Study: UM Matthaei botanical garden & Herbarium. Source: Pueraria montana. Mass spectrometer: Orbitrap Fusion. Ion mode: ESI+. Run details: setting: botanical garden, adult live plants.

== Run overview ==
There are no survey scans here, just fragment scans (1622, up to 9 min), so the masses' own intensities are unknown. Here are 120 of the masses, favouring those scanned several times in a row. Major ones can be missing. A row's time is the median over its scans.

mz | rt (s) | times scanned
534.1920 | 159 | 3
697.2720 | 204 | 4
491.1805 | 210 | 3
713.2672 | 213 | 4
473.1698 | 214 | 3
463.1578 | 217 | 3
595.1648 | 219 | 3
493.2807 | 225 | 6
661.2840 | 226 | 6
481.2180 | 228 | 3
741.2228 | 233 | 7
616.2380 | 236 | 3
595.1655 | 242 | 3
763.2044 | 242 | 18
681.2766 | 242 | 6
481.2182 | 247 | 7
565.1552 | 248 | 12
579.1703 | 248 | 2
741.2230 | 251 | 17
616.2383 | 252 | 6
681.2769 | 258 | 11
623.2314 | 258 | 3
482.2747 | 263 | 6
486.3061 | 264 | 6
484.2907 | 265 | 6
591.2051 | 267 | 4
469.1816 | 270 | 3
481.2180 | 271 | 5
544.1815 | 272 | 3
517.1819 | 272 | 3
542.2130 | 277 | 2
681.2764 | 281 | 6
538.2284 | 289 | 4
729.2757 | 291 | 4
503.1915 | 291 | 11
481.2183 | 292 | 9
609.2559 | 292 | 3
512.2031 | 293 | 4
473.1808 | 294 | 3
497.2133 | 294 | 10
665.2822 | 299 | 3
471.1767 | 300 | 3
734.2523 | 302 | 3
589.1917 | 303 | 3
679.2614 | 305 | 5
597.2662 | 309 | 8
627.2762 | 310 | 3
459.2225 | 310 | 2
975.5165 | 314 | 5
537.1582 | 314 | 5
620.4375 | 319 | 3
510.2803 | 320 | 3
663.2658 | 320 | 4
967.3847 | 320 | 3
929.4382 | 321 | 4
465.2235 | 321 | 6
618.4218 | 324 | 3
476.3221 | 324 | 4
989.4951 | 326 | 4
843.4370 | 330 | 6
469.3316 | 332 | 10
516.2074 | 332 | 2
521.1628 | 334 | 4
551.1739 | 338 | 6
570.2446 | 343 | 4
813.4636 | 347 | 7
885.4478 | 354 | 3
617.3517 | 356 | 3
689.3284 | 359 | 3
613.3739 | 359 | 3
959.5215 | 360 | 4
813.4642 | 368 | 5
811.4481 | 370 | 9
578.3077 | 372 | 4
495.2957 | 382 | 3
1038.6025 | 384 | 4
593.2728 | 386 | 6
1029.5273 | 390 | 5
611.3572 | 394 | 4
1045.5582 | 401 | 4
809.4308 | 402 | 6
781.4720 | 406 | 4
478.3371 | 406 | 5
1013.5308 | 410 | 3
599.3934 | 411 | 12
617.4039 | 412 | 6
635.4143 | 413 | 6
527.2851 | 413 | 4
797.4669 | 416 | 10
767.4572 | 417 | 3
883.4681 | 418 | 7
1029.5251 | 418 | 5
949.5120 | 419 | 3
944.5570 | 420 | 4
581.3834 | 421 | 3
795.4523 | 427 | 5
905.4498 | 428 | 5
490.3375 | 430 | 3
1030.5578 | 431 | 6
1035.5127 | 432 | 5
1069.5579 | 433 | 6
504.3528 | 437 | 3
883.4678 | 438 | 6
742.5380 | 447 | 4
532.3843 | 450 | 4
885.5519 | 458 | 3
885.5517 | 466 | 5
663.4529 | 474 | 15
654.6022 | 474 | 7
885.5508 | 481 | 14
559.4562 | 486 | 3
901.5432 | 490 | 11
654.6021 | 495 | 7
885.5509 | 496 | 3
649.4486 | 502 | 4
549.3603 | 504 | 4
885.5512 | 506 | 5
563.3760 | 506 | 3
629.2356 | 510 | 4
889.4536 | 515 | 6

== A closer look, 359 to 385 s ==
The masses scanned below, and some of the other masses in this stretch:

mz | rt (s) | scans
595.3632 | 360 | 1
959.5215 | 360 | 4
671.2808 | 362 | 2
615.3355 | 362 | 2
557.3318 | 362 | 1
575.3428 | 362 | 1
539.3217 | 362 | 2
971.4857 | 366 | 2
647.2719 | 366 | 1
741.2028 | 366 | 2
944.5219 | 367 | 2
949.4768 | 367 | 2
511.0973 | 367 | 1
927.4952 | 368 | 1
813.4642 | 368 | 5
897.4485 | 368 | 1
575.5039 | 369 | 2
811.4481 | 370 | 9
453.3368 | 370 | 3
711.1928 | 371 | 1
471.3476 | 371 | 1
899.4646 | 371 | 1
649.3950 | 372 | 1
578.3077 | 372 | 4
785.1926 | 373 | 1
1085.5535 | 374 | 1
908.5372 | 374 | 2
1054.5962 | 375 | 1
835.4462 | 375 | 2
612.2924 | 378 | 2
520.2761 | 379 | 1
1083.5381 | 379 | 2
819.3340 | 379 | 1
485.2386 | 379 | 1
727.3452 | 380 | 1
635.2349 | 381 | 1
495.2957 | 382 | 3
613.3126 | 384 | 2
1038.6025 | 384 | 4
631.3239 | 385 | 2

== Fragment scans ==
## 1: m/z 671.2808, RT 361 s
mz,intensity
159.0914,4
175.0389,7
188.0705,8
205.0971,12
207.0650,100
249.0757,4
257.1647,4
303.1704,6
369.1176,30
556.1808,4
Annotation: Candidate ion formulas, none certain: C34H43N2O12+, score 0.19.

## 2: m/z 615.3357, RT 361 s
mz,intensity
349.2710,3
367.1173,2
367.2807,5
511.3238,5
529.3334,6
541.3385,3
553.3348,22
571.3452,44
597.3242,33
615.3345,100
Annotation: C29H52NaO12+; most likely C29H52O12 as [M+Na]+. No structure assigned. (p = 0.86).
Fragment ions: 349.2710 C20H38NaO3+ | 367.2807 C20H40NaO4+ | 511.3238 C26H48NaO8+ | 529.3334 C26H50NaO9+ (loss of C3H2O3) | 541.3385 C29H49O9+ | 553.3348 C28H50NaO9+ (loss of CH2O3) | 571.3452 C28H52NaO10+ (loss of CO2) | 597.3242 C29H50NaO11+ (loss of H2O) | 615.3345 C29H52NaO12+ precursor

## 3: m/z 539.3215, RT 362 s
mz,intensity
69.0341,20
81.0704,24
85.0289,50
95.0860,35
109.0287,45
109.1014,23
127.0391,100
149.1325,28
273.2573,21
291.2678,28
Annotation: Best ion formula, uncertain: C29H47O9+. (p = 0.78).
Fragment ions: 69.0341 C4H5O+ | 81.0704 C6H9+ | 85.0289 C4H5O2+ | 95.0860 C7H11+ | 109.0287 C6H5O2+ | 109.1014 C8H13+ | 127.0391 C6H7O3+ | 149.1325 C11H17+ | 273.2573 C20H33+ | 291.2678 C20H35O+

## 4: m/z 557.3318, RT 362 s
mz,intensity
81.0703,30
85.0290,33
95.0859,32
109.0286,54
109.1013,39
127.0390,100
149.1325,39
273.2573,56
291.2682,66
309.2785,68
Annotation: Composition C29H49O10+; not identified further. (p = 0.99). Likely class: Prenol lipids.
Fragment ions: 81.0703 C6H9+ | 85.0290 C4H5O2+ | 95.0859 C7H11+ | 109.0286 C6H5O2+ | 109.1013 C8H13+ | 127.0390 C6H7O3+ | 149.1325 C11H17+ | 273.2573 C20H33+ | 291.2682 C20H35O+ | 309.2785 C20H37O2+

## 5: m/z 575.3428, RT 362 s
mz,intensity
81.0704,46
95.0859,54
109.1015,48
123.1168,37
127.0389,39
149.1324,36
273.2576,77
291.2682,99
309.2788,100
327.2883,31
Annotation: C29H51O11+; most likely C29H50O11 as [M+H]+. No structure assigned. (p = 0.83). Likely class: Prenol lipids.
Fragment ions: 81.0704 C6H9+ | 95.0859 C7H11+ | 109.1015 C8H13+ | 123.1168 C9H15+ | 127.0389 C6H7O3+ | 149.1324 C11H17+ | 273.2576 C20H33+ | 291.2682 C20H35O+ | 309.2788 C20H37O2+ | 327.2883 C20H39O3+

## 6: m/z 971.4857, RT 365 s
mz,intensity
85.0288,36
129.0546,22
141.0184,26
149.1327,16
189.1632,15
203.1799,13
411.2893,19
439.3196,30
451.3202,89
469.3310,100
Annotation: Tentatively CC1OC(OC2C(OC3C(OC4CCC5(C)C(CCC6(C)C5CC=C5C7CC(C)(C(=O)O)CC(=O)C7(C)CCC56C)C4(C)CO)OC(C(=O)O)C(O)C3O)OC(CO)C(O)C2O)C(O)C(O)C1O or a related isomer (C48H74O20, [M+H]+). (p = 0.51).
Fragment ions: 85.0288 C4H5O2+ | 129.0546 C6H9O3+ | 141.0184 C6H5O4+ | 149.1327 C11H17+ | 189.1632 C14H21+ | 203.1799 C15H23+ | 411.2893 C27H39O3+ | 439.3196 C29H43O3+ | 451.3202 C30H43O3+ | 469.3310 C30H45O4+

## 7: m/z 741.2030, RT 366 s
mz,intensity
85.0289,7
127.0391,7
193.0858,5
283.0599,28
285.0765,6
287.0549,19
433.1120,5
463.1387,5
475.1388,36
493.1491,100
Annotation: C36H37O17+; most likely C36H36O17 as [M+H]+. No structure assigned. (p = 0.98).
Fragment ions: 85.0289 C4H5O2+ | 127.0391 C6H7O3+ | 193.0858 C11H13O3+ | 283.0599 C16H11O5+ | 285.0765 C16H13O5+ | 287.0549 C15H11O6+ | 433.1120 C21H21O10+ | 463.1387 C26H23O8+ | 475.1388 C27H23O8+ | 493.1491 C27H25O9+

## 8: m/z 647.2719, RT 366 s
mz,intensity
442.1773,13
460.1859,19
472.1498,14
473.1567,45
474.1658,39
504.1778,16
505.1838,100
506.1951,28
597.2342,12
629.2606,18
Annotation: Mass differences fit H2O to 629.2606. Candidate ion formulas, none certain: C34H39N4O9+, score 0.11.

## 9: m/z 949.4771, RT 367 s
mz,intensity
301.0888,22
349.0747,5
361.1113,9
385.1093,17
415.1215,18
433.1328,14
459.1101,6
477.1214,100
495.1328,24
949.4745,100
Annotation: C47H74NaO18+; most likely C47H74O18 as [M+Na]+. No structure assigned. (p = 0.98).
Fragment ions: 301.0888 C11H18NaO8+ | 349.0747 C11H18NaO11+ | 385.1093 C15H22NaO10+ | 415.1215 C16H24NaO11+ | 459.1101 C17H24NaO13+ | 477.1214 C17H26NaO14+ | 949.4745 C47H74NaO18+ precursor

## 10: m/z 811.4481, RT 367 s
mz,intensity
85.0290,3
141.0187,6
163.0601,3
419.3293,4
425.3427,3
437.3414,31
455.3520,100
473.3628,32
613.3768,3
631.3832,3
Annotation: C42H67O15+; most likely C42H66O15 as [M+H]+. No structure assigned. (p = 0.92).
Structure candidates for C42H66O15 [M+H]+, most likely first: 10% Azukisaponin III, CC1(C(=O)O)CCC2(C)CCC3(C)C(=CCC4C5(C)CCC(OC6OC(C(=O)O)C(O)C(O)C6OC6OC(CO)C(O)C(O)C6O)C(C)(CO)C5CCC43C)C2C1 | 90% something else
Fragment ions: 141.0187 C6H5O4+ | 437.3414 C30H45O2+ | 455.3520 C30H47O3+ | 473.3628 C30H49O4+

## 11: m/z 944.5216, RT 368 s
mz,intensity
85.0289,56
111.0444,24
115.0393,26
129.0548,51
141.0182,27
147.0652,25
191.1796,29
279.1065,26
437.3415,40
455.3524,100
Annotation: Comes out with scan 9, and together they fit one molecule, C47H74O18, as [M+Na]+ there and [M+NH4]+ here. The ion is then C47H78NO18+.
Fragment ions: 85.0289 C4H5O2+ | 111.0444 C6H7O2+ | 115.0393 C5H7O3+ | 129.0548 C6H9O3+ | 141.0182 C6H5O4+ | 147.0652 C6H11O4+ | 191.1796 C14H23+ | 279.1065 C11H19O8+ | 437.3415 C30H45O2+ | 455.3524 C30H47O3+

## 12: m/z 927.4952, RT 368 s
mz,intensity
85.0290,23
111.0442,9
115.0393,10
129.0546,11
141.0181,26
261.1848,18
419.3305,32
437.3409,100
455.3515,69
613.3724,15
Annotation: Comes out with scan 9, and together they fit one molecule, C47H74O18, as [M+Na]+ there and [M+H]+ here. So this ion is probably C47H75O18+.
Fragment ions: 85.0290 C4H5O2+ | 111.0442 C6H7O2+ | 115.0393 C5H7O3+ | 129.0546 C6H9O3+ | 141.0181 C6H5O4+ | 261.1848 C17H25O2+ | 419.3305 C30H43O+ | 437.3409 C30H45O2+ | 455.3515 C30H47O3+ | 613.3724 C36H53O8+

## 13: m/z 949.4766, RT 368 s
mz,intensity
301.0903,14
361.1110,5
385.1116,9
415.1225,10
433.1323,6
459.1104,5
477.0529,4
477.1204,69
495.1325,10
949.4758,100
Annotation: C47H74NaO18+; most likely C47H74O18 as [M+Na]+. No structure assigned. (p = 0.97).
Fragment ions: 301.0903 C11H18NaO8+ | 361.1110 C13H22NaO10+ | 459.1104 C17H24NaO13+ | 949.4758 C47H74NaO18+ precursor

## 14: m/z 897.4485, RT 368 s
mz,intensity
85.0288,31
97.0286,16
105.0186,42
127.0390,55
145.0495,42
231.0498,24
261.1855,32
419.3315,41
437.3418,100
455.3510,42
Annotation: Composition C45H69O18+; not identified further. (p = 0.94).
Fragment ions: 85.0288 C4H5O2+ | 97.0286 C5H5O2+ | 105.0186 C3H5O4+ | 127.0390 C6H7O3+ | 145.0495 C6H9O4+ | 231.0498 C9H11O7+ | 261.1855 C17H25O2+ | 419.3315 C30H43O+ | 437.3418 C30H45O2+ | 455.3510 C30H47O3+

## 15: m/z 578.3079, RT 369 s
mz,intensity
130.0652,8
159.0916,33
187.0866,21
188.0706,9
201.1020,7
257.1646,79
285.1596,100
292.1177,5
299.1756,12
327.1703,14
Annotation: Fragments with one fitting formula: 159.0916 C10H11N2+, 130.0652 C9H8N+. Commonly read as 159.0916 (tryptophan immonium), though other structures fit. Candidate ion formulas, none certain: C29H44N3O9+, score 0.11.

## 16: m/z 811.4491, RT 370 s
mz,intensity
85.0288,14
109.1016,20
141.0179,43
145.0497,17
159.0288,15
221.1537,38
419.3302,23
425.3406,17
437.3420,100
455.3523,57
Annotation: Level 3: related to the [M+H]+ ion of (3beta,5xi,9xi)-3-{[2-O-(beta-D-Glucopyranosyl)-beta-D-glucopyranosyl]oxy}-23-hydroxyolean-12-en-28-oic acid, CC1(C)CCC2(C(=O)O)CCC3(C)C(=CCC4C5(C)CCC(OC6OC(CO)C(O)C(O)C6OC6OC(CO)C(O)C(O)C6O)C(C)(CO)C5CCC43C)C2C1, with +O -H2 (+13.9793 Da). That gives C42H66O15 ([M+H]+). Treat the relationship as a lead only.
Fragment ions: 85.0288 C4H5O2+ | 109.1016 C8H13+ | 141.0179 C6H5O4+ | 145.0497 C6H9O4+ | 159.0288 C6H7O5+ | 221.1537 C14H21O2+ | 425.3406 C29H45O2+ | 437.3420 C30H45O2+ | 455.3523 C30H47O3+

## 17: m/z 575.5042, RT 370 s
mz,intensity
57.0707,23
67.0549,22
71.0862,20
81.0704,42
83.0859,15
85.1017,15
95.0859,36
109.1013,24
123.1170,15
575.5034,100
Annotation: C37H67O4+; most likely C37H68O5 as [M+H-H2O]+. No structure assigned. (p = 0.94). Likely class: Glycerolipids.
Fragment ions: 57.0707 C4H9+ | 67.0549 C5H7+ | 71.0862 C5H11+ | 81.0704 C6H9+ | 83.0859 C6H11+ | 85.1017 C6H13+ | 95.0859 C7H11+ | 109.1013 C8H13+ | 123.1170 C9H15+ | 575.5034 C37H67O4+ precursor

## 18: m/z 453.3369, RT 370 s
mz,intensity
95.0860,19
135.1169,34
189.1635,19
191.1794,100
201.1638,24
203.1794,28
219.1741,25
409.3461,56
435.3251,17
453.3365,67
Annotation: Composition C30H45O3+; not identified further. (p = 1.00).
Fragment ions: 95.0860 C7H11+ | 135.1169 C10H15+ | 189.1635 C14H21+ | 191.1794 C14H23+ | 201.1638 C15H21+ | 203.1794 C15H23+ | 219.1741 C15H23O+ | 409.3461 C29H45O+ (loss of CO2) | 435.3251 C30H43O2+ (loss of H2O) | 453.3365 C30H45O3+ precursor

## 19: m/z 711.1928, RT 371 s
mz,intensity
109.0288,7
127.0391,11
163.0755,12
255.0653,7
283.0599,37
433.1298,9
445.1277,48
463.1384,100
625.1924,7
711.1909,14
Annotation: C35H35O16+; most likely C35H34O16 as [M+H]+. No structure assigned. (p = 0.98). Likely class: Isoflavonoids.
Fragment ions: 109.0288 C6H5O2+ | 127.0391 C6H7O3+ | 163.0755 C10H11O2+ | 255.0653 C15H11O4+ | 283.0599 C16H11O5+ | 433.1298 C25H21O7+ | 445.1277 C26H21O7+ | 463.1384 C26H23O8+ | 625.1924 C32H33O13+ (loss of C3H2O3) | 711.1909 C35H35O16+ precursor

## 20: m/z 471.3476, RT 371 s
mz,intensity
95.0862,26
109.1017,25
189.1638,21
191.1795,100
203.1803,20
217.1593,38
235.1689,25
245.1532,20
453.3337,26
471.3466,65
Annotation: C30H47O4+; most likely C30H46O4 as [M+H]+. No structure assigned. (p = 0.81).
Fragment ions: 95.0862 C7H11+ | 109.1017 C8H13+ | 189.1638 C14H21+ | 191.1795 C14H23+ | 203.1803 C15H23+ | 217.1593 C15H21O+ | 235.1689 C15H23O2+ | 245.1532 C16H21O2+ | 471.3466 C30H47O4+ precursor

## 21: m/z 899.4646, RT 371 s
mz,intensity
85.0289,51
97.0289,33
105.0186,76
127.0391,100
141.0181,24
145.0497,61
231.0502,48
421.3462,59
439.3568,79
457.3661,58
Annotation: C45H71O18+; most likely C45H70O18 as [M+H]+. No structure assigned. (p = 0.95).
Fragment ions: 85.0289 C4H5O2+ | 97.0289 C5H5O2+ | 105.0186 C3H5O4+ | 127.0391 C6H7O3+ | 141.0181 C6H5O4+ | 145.0497 C6H9O4+ | 231.0502 C9H11O7+ | 421.3462 C30H45O+ | 439.3568 C30H47O2+ | 457.3661 C30H49O3+

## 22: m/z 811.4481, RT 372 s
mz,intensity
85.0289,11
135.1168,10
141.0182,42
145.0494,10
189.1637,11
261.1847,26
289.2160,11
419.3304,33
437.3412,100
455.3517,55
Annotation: C42H67O15+; most likely C42H66O15 as [M+H]+. No structure assigned. (p = 0.81).
Structure candidates for C42H66O15 [M+H]+, most likely first: 12% Azukisaponin III, CC1(C(=O)O)CCC2(C)CCC3(C)C(=CCC4C5(C)CCC(OC6OC(C(=O)O)C(O)C(O)C6OC6OC(CO)C(O)C(O)C6O)C(C)(CO)C5CCC43C)C2C1 | 88% something else
Fragment ions: 85.0289 C4H5O2+ | 135.1168 C10H15+ | 141.0182 C6H5O4+ | 145.0494 C6H9O4+ | 189.1637 C14H21+ | 261.1847 C17H25O2+ | 289.2160 C19H29O2+ | 419.3304 C30H43O+ | 437.3412 C30H45O2+ | 455.3517 C30H47O3+

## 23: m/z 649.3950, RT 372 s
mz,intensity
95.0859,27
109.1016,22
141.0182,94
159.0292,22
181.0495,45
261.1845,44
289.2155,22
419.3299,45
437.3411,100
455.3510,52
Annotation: Tentatively CC1(C)CCC2(C(=O)O)CCC3(C)C(=CCC4C5(C)CCC(OC6OC(C(=O)O)C(O)C(O)C6O)C(C)(CO)C5CCC43C)C2C1 or a related isomer (C36H56O10, [M+H]+). (p = 0.69).
Fragment ions: 95.0859 C7H11+ | 109.1016 C8H13+ | 141.0182 C6H5O4+ | 159.0292 C6H7O5+ | 181.0495 C9H9O4+ | 261.1845 C17H25O2+ | 289.2155 C19H29O2+ | 419.3299 C30H43O+ | 437.3411 C30H45O2+ | 455.3510 C30H47O3+

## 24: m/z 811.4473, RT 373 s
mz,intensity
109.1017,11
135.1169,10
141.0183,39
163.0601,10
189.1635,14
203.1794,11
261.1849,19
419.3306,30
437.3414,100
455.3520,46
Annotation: C42H67O15+; most likely C42H66O15 as [M+H]+. No structure assigned. (p = 0.81).
Structure candidates for C42H66O15 [M+H]+, most likely first: 12% Azukisaponin III, CC1(C(=O)O)CCC2(C)CCC3(C)C(=CCC4C5(C)CCC(OC6OC(C(=O)O)C(O)C(O)C6OC6OC(CO)C(O)C(O)C6O)C(C)(CO)C5CCC43C)C2C1 | 88% something else
Fragment ions: 109.1017 C8H13+ | 135.1169 C10H15+ | 141.0183 C6H5O4+ | 163.0601 C6H11O5+ | 189.1635 C14H21+ | 203.1794 C15H23+ | 261.1849 C17H25O2+ | 419.3306 C30H43O+ | 437.3414 C30H45O2+ | 455.3520 C30H47O3+

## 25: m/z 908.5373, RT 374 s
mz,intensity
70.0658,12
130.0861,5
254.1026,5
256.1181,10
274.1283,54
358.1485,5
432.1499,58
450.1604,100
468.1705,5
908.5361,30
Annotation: Best ion formula, uncertain: C48H78NO15+. (p = 0.65).
Fragment ions: 70.0658 C4H8N+ | 130.0861 C6H12NO2+ | 254.1026 C12H16NO5+ | 256.1181 C12H18NO5+ | 274.1283 C12H20NO6+ | 358.1485 C16H24NO8+ | 432.1499 C18H26NO11+ | 450.1604 C18H28NO12+ | 468.1705 C18H30NO13+ | 908.5361 C48H78NO15+ precursor

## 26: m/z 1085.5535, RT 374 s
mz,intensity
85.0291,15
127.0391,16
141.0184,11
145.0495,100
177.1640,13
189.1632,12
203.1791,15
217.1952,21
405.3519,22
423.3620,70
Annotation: Tentatively CC1=C(O)C(=O)CC(OC2CC(C)(C)CC3C4=CCC5C6(C)CCC(OC7OC(C(=O)O)C(O)C(O)C7OC7OC(CO)C(O)C(O)C7OC7OC(CO)C(O)C(O)C7O)C(C)(CO)C6CCC5(C)C4(C)CCC23C)O1 or a related isomer (C54H84O22, [M+H]+). (p = 0.51).
Fragment ions: 85.0291 C4H5O2+ | 127.0391 C6H7O3+ | 141.0184 C6H5O4+ | 145.0495 C6H9O4+ | 177.1640 C13H21+ | 189.1632 C14H21+ | 203.1791 C15H23+ | 217.1952 C16H25+ | 405.3519 C30H45+ | 423.3620 C30H47O+

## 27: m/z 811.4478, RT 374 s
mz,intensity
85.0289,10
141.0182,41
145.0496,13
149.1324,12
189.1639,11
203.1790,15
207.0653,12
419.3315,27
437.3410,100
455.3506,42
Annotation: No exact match. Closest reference: (3beta,5xi,9xi)-3-{[2-O-(beta-D-Glucopyranosyl)-beta-D-glucopyranosyl]oxy}-23-hydroxyolean-12-en-28-oic acid, CC1(C)CCC2(C(=O)O)CCC3(C)C(=CCC4C5(C)CCC(OC6OC(CO)C(O)C(O)C6OC6OC(CO)C(O)C(O)C6O)C(C)(CO)C5CCC43C)C2C1 ([M+H]+ 797.4682), shifted by +13.9793 (+O -H2). That gives C42H66O15 ([M+H]+). Treat the relationship as a lead only.
Fragment ions: 85.0289 C4H5O2+ | 141.0182 C6H5O4+ | 145.0496 C6H9O4+ | 149.1324 C11H17+ | 189.1639 C14H21+ | 203.1790 C15H23+ | 437.3410 C30H45O2+ | 455.3506 C30H47O3+

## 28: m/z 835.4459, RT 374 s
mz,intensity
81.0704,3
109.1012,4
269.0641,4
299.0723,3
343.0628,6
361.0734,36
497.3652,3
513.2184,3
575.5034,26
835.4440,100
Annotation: C42H68NaO15+; most likely C42H68O15 as [M+Na]+. No structure assigned. (p = 0.78).
Fragment ions: 81.0704 C6H9+ | 109.1012 C8H13+ | 269.0641 C10H14NaO7+ | 343.0628 C12H16NaO10+ | 361.0734 C12H18NaO11+ | 513.2184 C21H37O14+ | 835.4440 C42H68NaO15+ precursor

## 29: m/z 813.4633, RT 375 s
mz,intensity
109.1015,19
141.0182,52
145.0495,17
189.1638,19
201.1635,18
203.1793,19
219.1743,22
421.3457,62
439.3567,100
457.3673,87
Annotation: Tentatively Kudzusaponin SA1, CC1(C)CC2C3=CCC4C5(C)CCC(OC6OC(C(=O)O)C(O)C(O)C6OC6OC(CO)C(O)C(O)C6O)C(C)(CO)C5CCC4(C)C3(C)CCC2(C)C(O)C1O or a related isomer (C42H68O15, [M+H]+). (p = 0.52).
Structure candidates for C42H68O15 [M+H]+, most likely first: 35% Kudzusaponin SA1, CC1(C)CC2C3=CCC4C5(C)CCC(OC6OC(C(=O)O)C(O)C(O)C6OC6OC(CO)C(O)C(O)C6O)C(C)(CO)C5CCC4(C)C3(C)CCC2(C)C(O)C1O | 4% CC1(CO)CCC2(CO)C(O)CC3(C)C(=CCC4C5(C)CCC(OC6OC(C(=O)O)C(O)C(OC7OC(CO)C(O)C(O)C7O)C6O)C(C)(C)C5CCC43C)C2C1 | 4% CC1(CO)CC(O)C2(C)CCC3(C)C(=CCC4C5(C)CCC(OC6OC(C(=O)O)C(O)C(O)C6OC6OC(CO)C(O)C(O)C6O)C(C)(CO)C5CCC43C)C2C1 | 57% something else
Fragment ions: 109.1015 C8H13+ | 141.0182 C6H5O4+ | 145.0495 C6H9O4+ | 189.1638 C14H21+ | 201.1635 C15H21+ | 203.1793 C15H23+ | 219.1743 C15H23O+ | 421.3457 C30H45O+ | 439.3567 C30H47O2+ | 457.3673 C30H49O3+

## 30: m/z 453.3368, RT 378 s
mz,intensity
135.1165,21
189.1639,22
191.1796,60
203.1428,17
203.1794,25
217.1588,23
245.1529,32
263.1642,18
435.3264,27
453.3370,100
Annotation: Appears at about the same time as scan 20, and together they fit one molecule, C30H46O4, as [M+H]+ there and [M+H-H2O]+ here. So this ion is probably C30H45O3+.
Fragment ions: 135.1165 C10H15+ | 189.1639 C14H21+ | 191.1796 C14H23+ | 203.1428 C14H19O+ | 203.1794 C15H23+ | 217.1588 C15H21O+ | 245.1529 C16H21O2+ | 263.1642 C16H23O3+ | 435.3264 C30H43O2+ (loss of H2O) | 453.3370 C30H45O3+ precursor

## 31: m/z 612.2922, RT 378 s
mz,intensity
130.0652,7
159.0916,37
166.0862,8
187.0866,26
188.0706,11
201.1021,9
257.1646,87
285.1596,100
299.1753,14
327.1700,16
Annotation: Best ion formula, uncertain: C32H42N3O9+. (p = 0.65).
Fragment ions: 130.0652 C9H8N+ | 159.0916 C10H11N2+ | 166.0862 C9H12NO2+ | 187.0866 C11H11N2O+ | 188.0706 C11H10NO2+ | 201.1021 C12H13N2O+ | 257.1646 C16H21N2O+ | 285.1596 C17H21N2O2+ | 299.1753 C18H23N2O2+ | 327.1700 C19H23N2O3+

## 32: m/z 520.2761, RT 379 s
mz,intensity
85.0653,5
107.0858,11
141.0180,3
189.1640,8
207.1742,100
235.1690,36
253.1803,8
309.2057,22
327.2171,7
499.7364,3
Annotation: C24H42NO11+; most likely C24H38O11 as [M+NH4]+. No structure assigned. (p = 0.98).
Fragment ions: 85.0653 C5H9O+ | 107.0858 C8H11+ | 189.1640 C14H21+ | 207.1742 C14H23O+ | 235.1690 C15H23O2+ | 253.1803 C15H25O3+ | 309.2057 C18H29O4+ | 327.2171 C18H31O5+

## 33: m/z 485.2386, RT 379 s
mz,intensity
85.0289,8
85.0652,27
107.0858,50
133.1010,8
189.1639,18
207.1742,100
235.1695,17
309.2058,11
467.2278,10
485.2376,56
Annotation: Appears at about the same time as scan 32, and together they fit one molecule, C24H38O11, as [M+NH4]+ there and [M+H-H2O]+ here. That would make the ion C24H37O10+.
Fragment ions: 85.0289 C4H5O2+ | 85.0652 C5H9O+ | 107.0858 C8H11+ | 133.1010 C10H13+ | 189.1639 C14H21+ | 207.1742 C14H23O+ | 235.1695 C15H23O2+ | 309.2058 C18H29O4+ | 467.2278 C24H35O9+ (loss of H2O) | 485.2376 C24H37O10+ precursor

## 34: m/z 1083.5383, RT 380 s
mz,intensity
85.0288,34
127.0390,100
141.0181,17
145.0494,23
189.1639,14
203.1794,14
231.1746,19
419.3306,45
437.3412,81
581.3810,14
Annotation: Best ion formula, uncertain: C54H83O22+. (p = 0.86). Likely class: Prenol lipids.
Fragment ions: 85.0288 C4H5O2+ | 127.0390 C6H7O3+ | 141.0181 C6H5O4+ | 145.0494 C6H9O4+ | 189.1639 C14H21+ | 203.1794 C15H23+ | 231.1746 C16H23O+ | 419.3306 C30H43O+ | 437.3412 C30H45O2+

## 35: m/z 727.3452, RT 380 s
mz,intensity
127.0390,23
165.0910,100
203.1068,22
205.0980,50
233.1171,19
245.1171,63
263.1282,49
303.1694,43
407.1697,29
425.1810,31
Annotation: Fragments with one fitting formula: 127.0390 C6H7O3+.

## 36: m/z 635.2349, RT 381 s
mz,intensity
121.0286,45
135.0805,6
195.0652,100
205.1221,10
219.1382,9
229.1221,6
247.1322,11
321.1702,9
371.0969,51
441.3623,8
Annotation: Fragments with one fitting formula: 135.0805 C9H11O+. Candidate ion formulas, none certain: C31H39O14+, score 0.46.

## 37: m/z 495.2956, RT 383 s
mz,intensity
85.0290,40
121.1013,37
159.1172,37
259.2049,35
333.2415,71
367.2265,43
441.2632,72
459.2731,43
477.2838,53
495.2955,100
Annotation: Best ion formula, uncertain: C27H43O8+. (p = 0.81).
Fragment ions: 85.0290 C4H5O2+ | 121.1013 C9H13+ | 159.1172 C12H15+ | 259.2049 C18H27O+ | 333.2415 C21H33O3+ | 367.2265 C24H31O3+ | 441.2632 C27H37O5+ (loss of 3 H2O) | 459.2731 C27H39O6+ (loss of 2 H2O) | 477.2838 C27H41O7+ (loss of H2O) | 495.2955 C27H43O8+ precursor

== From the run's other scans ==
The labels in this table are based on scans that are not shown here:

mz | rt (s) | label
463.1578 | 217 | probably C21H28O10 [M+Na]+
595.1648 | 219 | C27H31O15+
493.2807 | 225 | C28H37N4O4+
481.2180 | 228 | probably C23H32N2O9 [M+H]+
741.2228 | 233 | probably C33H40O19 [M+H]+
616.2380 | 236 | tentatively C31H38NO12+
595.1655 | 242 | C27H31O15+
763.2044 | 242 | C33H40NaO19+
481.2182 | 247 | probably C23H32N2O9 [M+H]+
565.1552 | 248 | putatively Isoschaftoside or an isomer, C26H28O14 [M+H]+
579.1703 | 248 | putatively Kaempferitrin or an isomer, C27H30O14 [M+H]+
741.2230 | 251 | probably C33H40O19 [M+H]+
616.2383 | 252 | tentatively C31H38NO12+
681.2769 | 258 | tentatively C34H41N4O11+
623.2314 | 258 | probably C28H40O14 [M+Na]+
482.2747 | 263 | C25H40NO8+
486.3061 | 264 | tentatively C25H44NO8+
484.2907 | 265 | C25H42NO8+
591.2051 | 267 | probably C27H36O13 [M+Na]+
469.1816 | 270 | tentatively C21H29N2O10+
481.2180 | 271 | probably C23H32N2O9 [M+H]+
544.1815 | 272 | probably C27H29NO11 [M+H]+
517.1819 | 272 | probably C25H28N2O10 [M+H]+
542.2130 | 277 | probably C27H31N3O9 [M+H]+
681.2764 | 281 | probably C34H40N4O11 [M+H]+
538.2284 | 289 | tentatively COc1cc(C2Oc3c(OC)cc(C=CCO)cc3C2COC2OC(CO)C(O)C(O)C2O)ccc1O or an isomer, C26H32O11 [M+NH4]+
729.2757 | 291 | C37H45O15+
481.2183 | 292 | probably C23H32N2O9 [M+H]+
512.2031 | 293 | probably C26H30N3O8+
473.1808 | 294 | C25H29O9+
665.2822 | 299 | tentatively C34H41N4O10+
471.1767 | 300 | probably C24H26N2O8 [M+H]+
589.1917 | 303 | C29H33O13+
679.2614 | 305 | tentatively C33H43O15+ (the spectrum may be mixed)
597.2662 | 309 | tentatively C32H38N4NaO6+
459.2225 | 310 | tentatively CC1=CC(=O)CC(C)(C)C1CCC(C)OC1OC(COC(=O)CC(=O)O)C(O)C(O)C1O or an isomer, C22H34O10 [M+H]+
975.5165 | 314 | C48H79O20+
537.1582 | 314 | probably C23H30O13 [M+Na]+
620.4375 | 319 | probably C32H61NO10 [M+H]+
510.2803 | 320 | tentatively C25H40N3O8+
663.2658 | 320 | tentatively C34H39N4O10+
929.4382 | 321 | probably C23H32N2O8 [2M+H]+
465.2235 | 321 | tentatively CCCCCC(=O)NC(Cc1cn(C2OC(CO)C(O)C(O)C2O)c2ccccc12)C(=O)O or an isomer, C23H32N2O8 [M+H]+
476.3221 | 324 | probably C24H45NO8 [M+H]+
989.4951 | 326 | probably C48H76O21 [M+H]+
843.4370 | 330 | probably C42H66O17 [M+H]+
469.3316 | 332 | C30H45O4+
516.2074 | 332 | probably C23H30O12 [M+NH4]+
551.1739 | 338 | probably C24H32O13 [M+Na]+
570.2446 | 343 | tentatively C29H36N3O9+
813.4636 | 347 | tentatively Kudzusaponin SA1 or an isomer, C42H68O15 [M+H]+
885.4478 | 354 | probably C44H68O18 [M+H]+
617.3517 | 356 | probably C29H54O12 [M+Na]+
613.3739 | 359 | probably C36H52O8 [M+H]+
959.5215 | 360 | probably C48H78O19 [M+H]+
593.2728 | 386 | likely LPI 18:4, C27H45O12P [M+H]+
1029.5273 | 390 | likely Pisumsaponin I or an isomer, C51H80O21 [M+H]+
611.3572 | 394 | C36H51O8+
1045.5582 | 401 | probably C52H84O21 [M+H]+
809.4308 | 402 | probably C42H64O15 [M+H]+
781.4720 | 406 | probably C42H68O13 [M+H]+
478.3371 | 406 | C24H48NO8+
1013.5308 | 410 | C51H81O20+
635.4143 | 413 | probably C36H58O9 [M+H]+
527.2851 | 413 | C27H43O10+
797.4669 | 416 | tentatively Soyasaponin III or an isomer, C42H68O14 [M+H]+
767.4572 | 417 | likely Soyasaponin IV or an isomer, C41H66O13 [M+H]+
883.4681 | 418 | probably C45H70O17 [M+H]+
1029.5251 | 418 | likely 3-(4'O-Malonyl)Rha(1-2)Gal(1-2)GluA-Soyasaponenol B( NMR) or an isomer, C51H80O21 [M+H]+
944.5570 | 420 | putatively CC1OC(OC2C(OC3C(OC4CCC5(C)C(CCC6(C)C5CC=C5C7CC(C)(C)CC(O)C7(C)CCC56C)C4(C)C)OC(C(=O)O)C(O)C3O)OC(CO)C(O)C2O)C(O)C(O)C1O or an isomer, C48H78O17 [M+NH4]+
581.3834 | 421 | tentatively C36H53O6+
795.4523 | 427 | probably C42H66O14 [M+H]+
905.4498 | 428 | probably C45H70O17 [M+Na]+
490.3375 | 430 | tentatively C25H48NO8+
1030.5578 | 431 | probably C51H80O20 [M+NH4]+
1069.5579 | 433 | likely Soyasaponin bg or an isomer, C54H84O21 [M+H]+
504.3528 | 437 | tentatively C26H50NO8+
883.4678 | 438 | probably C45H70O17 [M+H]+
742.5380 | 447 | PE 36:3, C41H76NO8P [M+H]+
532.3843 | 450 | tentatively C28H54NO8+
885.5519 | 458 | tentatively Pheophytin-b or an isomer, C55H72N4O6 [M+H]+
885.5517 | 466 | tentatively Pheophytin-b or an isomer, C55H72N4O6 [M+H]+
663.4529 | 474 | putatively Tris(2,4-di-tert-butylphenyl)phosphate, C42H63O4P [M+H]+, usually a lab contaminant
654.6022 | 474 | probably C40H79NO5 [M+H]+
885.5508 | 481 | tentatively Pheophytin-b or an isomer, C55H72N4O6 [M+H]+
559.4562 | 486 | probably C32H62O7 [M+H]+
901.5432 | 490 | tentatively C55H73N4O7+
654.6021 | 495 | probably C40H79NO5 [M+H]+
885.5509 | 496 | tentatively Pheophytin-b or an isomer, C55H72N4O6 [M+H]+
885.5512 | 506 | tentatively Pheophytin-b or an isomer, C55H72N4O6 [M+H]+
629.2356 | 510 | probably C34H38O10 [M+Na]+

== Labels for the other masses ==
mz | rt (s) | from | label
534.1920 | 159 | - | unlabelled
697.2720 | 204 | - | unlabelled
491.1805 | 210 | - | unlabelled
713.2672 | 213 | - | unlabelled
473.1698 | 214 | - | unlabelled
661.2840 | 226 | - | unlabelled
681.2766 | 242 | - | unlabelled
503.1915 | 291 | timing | probably [M+H-H2O]+ of the molecule that gives 538.2284 (C26H32O11)
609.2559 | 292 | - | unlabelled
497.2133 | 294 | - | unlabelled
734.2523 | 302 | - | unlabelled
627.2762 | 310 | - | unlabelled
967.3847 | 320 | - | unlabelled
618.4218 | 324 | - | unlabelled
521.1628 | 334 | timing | probably [M+Na]+ of the molecule that gives 516.2074 (C23H30O12)
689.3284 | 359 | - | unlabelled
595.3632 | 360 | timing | probably [M+H-H2O]+ of the molecule that gives 613.3739 (C36H52O8)
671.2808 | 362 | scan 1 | unlabelled
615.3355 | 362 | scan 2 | probably C29H52O12 [M+Na]+
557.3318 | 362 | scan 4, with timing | probably [M+H-H2O]+ of the molecule that gives 575.3428 (C29H50O11)
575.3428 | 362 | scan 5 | probably C29H50O11 [M+H]+
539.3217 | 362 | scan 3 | tentatively C29H47O9+
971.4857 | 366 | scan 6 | tentatively CC1OC(OC2C(OC3C(OC4CCC5(C)C(CCC6(C)C5CC=C5C7CC(C)(C(=O)O)CC(=O)C7(C)CCC56C)C4(C)CO)OC(C(=O)O)C(O)C3O)OC(CO)C(O)C2O)C(O)C(O)C1O or an isomer, C48H74O20 [M+H]+
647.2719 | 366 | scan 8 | unlabelled
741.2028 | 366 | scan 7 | probably C36H36O17 [M+H]+
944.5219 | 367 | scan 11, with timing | probably [M+NH4]+ of the molecule that gives 927.4952 (C47H74O18)
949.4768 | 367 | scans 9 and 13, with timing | probably [M+Na]+ of the molecule that gives 927.4952 (C47H74O18)
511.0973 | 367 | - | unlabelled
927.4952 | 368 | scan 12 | probably C47H74O18 [M+H]+
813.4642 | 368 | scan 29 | tentatively Kudzusaponin SA1 or an isomer, C42H68O15 [M+H]+
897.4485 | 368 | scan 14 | C45H69O18+
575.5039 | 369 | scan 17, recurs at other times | probably C37H68O5 [M+H-H2O]+ (perhaps background, or a peak's tail)
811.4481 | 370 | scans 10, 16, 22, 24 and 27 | probably C42H66O15 [M+H]+
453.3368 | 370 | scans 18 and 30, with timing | probably [M+H-H2O]+ of the molecule that gives 471.3476 (C30H46O4)
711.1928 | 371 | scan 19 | probably C35H34O16 [M+H]+
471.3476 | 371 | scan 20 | probably C30H46O4 [M+H]+
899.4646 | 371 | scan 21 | probably C45H70O18 [M+H]+
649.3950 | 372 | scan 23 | tentatively CC1(C)CCC2(C(=O)O)CCC3(C)C(=CCC4C5(C)CCC(OC6OC(C(=O)O)C(O)C(O)C6O)C(C)(CO)C5CCC43C)C2C1 or an isomer, C36H56O10 [M+H]+
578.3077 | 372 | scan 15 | unlabelled
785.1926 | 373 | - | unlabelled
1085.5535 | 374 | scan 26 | tentatively CC1=C(O)C(=O)CC(OC2CC(C)(C)CC3C4=CCC5C6(C)CCC(OC7OC(C(=O)O)C(O)C(O)C7OC7OC(CO)C(O)C(O)C7OC7OC(CO)C(O)C(O)C7O)C(C)(CO)C6CCC5(C)C4(C)CCC23C)O1 or an isomer, C54H84O22 [M+H]+
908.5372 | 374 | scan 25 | tentatively C48H78NO15+
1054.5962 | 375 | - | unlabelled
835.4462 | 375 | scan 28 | probably C42H68O15 [M+Na]+
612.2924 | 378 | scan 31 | tentatively C32H42N3O9+
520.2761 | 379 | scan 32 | probably C24H38O11 [M+NH4]+
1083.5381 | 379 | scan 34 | tentatively C54H83O22+
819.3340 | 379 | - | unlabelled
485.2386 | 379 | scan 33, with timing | probably [M+H-H2O]+ of the molecule that gives 520.2761 (C24H38O11)
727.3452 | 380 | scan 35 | unlabelled
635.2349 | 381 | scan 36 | unlabelled
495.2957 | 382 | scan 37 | tentatively C27H43O8+
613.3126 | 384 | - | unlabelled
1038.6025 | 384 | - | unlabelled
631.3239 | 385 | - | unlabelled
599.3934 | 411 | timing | probably [M+H-2H2O]+ of the molecule that gives 635.4143 (C36H58O9)
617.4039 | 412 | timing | probably [M+H-H2O]+ of the molecule that gives 635.4143 (C36H58O9)
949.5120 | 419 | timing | probably [M+Na]+ of the molecule that gives 944.5570 (C48H78O17)
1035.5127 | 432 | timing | probably [M+Na]+ of the molecule that gives 1030.5578 (C51H80O20)
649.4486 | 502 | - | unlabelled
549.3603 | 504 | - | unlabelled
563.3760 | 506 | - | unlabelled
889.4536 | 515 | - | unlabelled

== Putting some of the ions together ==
- At 289 s, 2 masses probably come from one molecule, tentatively COc1cc(C2Oc3c(OC)cc(C=CCO)cc3C2COC2OC(CO)C(O)C(O)C2O)ccc1O or an isomer (C26H32O11): 538.2284 [M+NH4]+ and 503.1915 [M+H-H2O]+.
- At 332 s, 2 masses probably come from one molecule, C23H30O12: 516.2074 [M+NH4]+ and 521.1628 [M+Na]+.
- At 359 s, 2 masses probably come from one molecule, C36H52O8: 613.3739 [M+H]+ and 595.3632 [M+H-H2O]+.
- At 362 s, 2 masses probably come from one molecule, C29H50O11: 575.3428 [M+H]+ and 557.3318 [M+H-H2O]+.
- At 368 s, 3 masses probably come from one molecule, C47H74O18: 927.4952 [M+H]+, 949.4768 [M+Na]+ and 944.5219 [M+NH4]+.
- At 371 s, 2 masses probably come from one molecule, C30H46O4: 471.3476 [M+H]+ and 453.3368 [M+H-H2O]+.
- At 379 s, 2 masses probably come from one molecule, C24H38O11: 520.2761 [M+NH4]+ and 485.2386 [M+H-H2O]+.
- At 413 s, 3 masses probably come from one molecule, C36H58O9: 635.4143 [M+H]+, 617.4039 [M+H-H2O]+ and 599.3934 [M+H-2H2O]+.
- At 420 s, 2 masses probably come from one molecule, putatively CC1OC(OC2C(OC3C(OC4CCC5(C)C(CCC6(C)C5CC=C5C7CC(C)(C)CC(O)C7(C)CCC56C)C4(C)C)OC(C(=O)O)C(O)C3O)OC(CO)C(O)C2O)C(O)C(O)C1O or an isomer (C48H78O17): 944.5570 [M+NH4]+ and 949.5120 [M+Na]+.
- At 431 s, 2 masses probably come from one molecule, C51H80O20: 1030.5578 [M+NH4]+ and 1035.5127 [M+Na]+.